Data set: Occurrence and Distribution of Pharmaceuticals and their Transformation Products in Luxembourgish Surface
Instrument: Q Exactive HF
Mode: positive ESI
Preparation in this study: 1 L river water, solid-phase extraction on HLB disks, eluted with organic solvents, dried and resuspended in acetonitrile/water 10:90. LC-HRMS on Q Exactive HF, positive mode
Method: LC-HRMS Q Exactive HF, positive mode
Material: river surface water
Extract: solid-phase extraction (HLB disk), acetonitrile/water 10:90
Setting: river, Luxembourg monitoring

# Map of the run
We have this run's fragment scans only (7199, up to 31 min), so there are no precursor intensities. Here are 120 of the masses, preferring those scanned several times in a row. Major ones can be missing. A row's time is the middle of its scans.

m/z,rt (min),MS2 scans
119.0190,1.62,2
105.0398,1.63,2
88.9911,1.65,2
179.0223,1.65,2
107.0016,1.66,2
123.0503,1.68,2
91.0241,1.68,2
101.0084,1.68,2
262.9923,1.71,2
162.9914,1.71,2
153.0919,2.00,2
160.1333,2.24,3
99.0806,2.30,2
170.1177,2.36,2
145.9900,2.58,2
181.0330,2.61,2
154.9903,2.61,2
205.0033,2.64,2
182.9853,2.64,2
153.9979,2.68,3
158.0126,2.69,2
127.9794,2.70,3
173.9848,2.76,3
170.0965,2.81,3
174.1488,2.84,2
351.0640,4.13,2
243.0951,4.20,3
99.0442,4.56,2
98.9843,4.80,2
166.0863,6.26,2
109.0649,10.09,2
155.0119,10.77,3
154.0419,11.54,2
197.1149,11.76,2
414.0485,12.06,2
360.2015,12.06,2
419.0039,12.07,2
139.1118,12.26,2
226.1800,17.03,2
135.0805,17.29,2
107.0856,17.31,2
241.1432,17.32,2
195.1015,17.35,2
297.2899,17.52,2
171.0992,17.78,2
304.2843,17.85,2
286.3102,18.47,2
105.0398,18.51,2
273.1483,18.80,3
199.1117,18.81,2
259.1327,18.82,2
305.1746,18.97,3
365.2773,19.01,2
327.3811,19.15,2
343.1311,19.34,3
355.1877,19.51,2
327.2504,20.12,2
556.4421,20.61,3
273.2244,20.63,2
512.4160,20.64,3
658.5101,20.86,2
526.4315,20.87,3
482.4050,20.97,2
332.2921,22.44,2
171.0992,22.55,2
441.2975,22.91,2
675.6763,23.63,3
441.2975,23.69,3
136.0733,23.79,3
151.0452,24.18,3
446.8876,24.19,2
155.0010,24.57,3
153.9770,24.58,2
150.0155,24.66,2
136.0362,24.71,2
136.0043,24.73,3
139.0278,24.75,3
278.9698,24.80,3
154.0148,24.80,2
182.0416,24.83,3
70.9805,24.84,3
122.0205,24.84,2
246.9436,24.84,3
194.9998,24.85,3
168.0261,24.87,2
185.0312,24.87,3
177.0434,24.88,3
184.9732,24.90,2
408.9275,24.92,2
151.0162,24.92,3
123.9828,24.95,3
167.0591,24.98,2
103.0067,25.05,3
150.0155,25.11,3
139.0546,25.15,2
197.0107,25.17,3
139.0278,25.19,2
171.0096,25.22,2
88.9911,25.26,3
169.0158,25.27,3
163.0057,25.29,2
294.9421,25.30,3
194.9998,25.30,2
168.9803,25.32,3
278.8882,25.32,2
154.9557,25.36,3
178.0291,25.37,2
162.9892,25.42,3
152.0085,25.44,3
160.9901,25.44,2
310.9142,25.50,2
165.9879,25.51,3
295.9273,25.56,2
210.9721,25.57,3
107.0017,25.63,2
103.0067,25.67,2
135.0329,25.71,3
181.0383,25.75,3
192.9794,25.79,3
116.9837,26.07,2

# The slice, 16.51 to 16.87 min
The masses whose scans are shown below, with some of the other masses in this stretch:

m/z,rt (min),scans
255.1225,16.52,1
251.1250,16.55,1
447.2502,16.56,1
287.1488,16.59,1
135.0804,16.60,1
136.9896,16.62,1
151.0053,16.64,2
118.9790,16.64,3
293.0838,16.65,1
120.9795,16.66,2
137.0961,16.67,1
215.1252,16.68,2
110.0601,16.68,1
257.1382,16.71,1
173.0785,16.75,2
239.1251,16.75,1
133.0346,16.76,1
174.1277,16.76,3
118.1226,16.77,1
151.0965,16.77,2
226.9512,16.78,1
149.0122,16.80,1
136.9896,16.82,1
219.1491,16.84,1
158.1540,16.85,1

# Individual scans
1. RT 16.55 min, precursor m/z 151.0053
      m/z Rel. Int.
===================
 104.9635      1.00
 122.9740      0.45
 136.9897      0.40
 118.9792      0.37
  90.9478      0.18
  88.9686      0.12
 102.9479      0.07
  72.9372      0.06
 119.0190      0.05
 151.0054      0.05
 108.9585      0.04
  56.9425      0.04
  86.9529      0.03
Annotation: Likely inorganic or metal-containing ion.

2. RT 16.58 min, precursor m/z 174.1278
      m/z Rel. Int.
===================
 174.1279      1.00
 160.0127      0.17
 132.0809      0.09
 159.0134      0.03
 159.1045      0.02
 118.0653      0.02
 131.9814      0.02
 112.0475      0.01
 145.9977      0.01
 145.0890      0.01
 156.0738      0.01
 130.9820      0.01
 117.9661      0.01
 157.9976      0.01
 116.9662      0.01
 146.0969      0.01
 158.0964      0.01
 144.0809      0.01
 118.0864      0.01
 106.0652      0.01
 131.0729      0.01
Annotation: Likely formula C12H15N ([M+H]+, ion C12H16N+).

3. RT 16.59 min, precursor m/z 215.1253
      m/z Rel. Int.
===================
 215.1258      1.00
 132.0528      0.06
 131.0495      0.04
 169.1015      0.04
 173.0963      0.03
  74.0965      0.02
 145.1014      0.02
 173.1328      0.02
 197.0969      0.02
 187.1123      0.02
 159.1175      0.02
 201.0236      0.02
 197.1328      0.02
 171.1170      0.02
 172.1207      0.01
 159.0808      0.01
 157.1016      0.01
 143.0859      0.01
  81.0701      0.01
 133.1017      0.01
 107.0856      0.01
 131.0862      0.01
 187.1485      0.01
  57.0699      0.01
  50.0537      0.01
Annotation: Ion formula probably C14H16NO+. The selected precursor is its M+1 isotope peak.

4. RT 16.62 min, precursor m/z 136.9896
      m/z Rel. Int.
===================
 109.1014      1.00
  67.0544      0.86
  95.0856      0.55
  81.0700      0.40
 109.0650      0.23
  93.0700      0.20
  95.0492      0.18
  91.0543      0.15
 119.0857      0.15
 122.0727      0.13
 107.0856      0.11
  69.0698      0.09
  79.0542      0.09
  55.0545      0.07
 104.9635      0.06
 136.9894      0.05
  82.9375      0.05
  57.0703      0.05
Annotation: Probably not a sample metabolite as such: iron adduct ion, FeC2H9O3+. A better scan would help confirm this.

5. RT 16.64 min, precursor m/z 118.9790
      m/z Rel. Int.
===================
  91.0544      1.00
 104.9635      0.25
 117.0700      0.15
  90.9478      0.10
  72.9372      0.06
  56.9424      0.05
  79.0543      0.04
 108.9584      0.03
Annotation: Formula: undetermined. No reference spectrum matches.

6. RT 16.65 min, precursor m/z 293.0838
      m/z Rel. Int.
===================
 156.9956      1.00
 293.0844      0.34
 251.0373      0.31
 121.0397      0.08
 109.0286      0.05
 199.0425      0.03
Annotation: C15H16O4S, seen as [M+H]+; assigned to 4-((4-Isopropoxyphenyl)sulfonyl)phenol, CC(C)Oc1ccc(S(=O)(=O)c2ccc(O)cc2)cc1.
Chance of each structure for C15H16O4S [M+H]+: 91% 4-((4-Isopropoxyphenyl)sulfonyl)phenol, CC(C)Oc1ccc(S(=O)(=O)c2ccc(O)cc2)cc1; 9% not listed
Assigned peaks: m/z 109.0286 C6H5O2+; m/z 156.9956 C6H5O3S+ (piece *S(=O)(=O)c1ccc(O)cc1); m/z 251.0373 C12H11O4S+; m/z 293.0844 precursor

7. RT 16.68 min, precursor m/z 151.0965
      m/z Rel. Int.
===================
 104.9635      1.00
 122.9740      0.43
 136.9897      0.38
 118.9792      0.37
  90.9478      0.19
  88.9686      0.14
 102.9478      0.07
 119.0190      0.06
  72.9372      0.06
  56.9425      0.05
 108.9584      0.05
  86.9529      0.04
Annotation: Likely formula C6H14O4 ([M+H]+, ion C6H15O4+). Much of the strong signal is not assigned to this ion.

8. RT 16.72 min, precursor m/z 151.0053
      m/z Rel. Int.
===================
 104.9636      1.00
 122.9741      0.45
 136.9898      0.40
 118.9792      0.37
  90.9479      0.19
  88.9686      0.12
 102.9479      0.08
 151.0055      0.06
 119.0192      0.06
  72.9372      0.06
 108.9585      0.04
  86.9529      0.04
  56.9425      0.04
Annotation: Likely inorganic or metal-containing ion.

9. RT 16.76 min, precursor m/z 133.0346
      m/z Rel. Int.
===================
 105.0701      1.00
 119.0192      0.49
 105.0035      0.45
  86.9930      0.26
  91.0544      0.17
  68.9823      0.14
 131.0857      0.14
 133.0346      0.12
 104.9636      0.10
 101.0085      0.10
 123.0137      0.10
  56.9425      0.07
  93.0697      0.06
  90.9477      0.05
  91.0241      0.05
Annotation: Probably not a sample metabolite as such: magnesium adduct ion, MgC3H9O4+.

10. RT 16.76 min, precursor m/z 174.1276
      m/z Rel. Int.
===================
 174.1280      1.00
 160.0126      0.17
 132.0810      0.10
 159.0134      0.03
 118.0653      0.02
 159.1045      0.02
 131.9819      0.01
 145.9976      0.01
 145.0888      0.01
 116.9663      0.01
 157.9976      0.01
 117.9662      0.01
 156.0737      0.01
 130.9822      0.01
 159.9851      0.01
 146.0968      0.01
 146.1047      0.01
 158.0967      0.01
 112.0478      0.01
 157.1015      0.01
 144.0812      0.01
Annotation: Likely formula C12H15N ([M+H]+, ion C12H16N+).

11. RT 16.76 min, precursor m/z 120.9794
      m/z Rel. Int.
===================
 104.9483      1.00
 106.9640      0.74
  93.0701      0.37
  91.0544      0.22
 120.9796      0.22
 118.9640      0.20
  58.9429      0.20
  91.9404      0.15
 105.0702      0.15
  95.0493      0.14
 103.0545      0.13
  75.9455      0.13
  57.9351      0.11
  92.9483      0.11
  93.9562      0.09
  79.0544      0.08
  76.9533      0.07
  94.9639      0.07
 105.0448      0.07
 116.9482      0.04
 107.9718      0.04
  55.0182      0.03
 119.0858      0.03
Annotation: Likely inorganic or metal-containing ion.

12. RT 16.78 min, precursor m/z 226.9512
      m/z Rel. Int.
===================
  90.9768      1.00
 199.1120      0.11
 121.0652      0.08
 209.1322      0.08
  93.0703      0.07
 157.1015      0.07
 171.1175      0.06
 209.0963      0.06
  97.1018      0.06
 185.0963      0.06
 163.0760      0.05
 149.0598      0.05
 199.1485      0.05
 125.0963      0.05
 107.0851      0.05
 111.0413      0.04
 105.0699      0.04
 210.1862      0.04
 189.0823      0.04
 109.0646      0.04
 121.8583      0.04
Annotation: Likely salt cluster ion.

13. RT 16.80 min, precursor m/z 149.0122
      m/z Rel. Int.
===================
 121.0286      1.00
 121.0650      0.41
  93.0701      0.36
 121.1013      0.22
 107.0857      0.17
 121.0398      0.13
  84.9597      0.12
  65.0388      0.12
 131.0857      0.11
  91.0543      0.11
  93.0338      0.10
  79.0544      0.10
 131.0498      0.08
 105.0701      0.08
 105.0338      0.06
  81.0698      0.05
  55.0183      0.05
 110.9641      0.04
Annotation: Formula: undetermined. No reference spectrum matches.

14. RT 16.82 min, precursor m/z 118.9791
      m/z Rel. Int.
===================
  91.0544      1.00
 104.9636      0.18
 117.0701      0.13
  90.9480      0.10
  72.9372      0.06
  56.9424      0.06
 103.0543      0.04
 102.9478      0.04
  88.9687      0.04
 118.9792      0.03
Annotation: Formula: undetermined. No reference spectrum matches.

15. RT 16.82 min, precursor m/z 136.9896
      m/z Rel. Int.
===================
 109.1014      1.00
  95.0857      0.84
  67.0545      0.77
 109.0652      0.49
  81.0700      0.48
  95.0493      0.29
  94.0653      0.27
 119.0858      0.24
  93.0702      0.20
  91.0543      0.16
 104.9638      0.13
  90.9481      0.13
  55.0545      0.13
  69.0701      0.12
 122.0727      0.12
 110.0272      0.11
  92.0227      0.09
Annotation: Probably not a sample metabolite as such: iron adduct ion, FeC2H9O3+. A better scan would help confirm this.

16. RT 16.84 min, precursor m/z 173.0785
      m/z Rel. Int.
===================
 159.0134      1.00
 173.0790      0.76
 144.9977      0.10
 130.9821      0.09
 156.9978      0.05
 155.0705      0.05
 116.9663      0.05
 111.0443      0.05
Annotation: Ion formula probably C6H14NaO4+. This ion alone may not settle the call. Much of the strong signal is not assigned to this ion.

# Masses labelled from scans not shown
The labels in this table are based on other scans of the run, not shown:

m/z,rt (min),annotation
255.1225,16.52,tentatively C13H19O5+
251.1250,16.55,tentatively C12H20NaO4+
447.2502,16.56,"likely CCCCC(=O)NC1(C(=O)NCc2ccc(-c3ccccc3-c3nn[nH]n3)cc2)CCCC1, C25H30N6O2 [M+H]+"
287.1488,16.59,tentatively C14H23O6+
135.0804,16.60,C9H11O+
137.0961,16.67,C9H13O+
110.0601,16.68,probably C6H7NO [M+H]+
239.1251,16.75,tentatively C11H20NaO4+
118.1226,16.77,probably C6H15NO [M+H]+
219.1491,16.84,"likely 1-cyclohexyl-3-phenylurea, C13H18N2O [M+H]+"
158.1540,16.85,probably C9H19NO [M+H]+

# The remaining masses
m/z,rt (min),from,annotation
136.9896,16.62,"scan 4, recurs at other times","probably an iron adduct ion (perhaps background, or a peak's tail)"
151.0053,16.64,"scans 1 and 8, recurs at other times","probably an inorganic or metal-containing ion (perhaps background, or a peak's tail)"
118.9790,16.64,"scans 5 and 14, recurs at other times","unknown (perhaps background, or a peak's tail)"
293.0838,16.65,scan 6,"4-((4-Isopropoxyphenyl)sulfonyl)phenol, C15H16O4S [M+H]+, usually a lab contaminant"
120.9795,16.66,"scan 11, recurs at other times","probably an inorganic or metal-containing ion (perhaps background, or a peak's tail)"
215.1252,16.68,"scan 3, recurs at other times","perhaps an isotope peak of C14H16NO+ (perhaps background, or a peak's tail)"
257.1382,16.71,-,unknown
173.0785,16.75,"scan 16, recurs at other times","tentatively C6H14NaO4+ (the spectrum may be mixed) (perhaps background, or a peak's tail)"
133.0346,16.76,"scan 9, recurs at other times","probably a magnesium adduct ion (perhaps background, or a peak's tail)"
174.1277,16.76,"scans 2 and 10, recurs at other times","probably C12H15N [M+H]+ (perhaps background, or a peak's tail)"
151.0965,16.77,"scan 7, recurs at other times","probably C6H14O4 [M+H]+ (the spectrum may be mixed) (perhaps background, or a peak's tail)"
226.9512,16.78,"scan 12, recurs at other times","probably a salt cluster ion (perhaps background, or a peak's tail)"
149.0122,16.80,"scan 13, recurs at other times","unknown (perhaps background, or a peak's tail)"
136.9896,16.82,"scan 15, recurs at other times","probably an iron adduct ion (perhaps background, or a peak's tail)"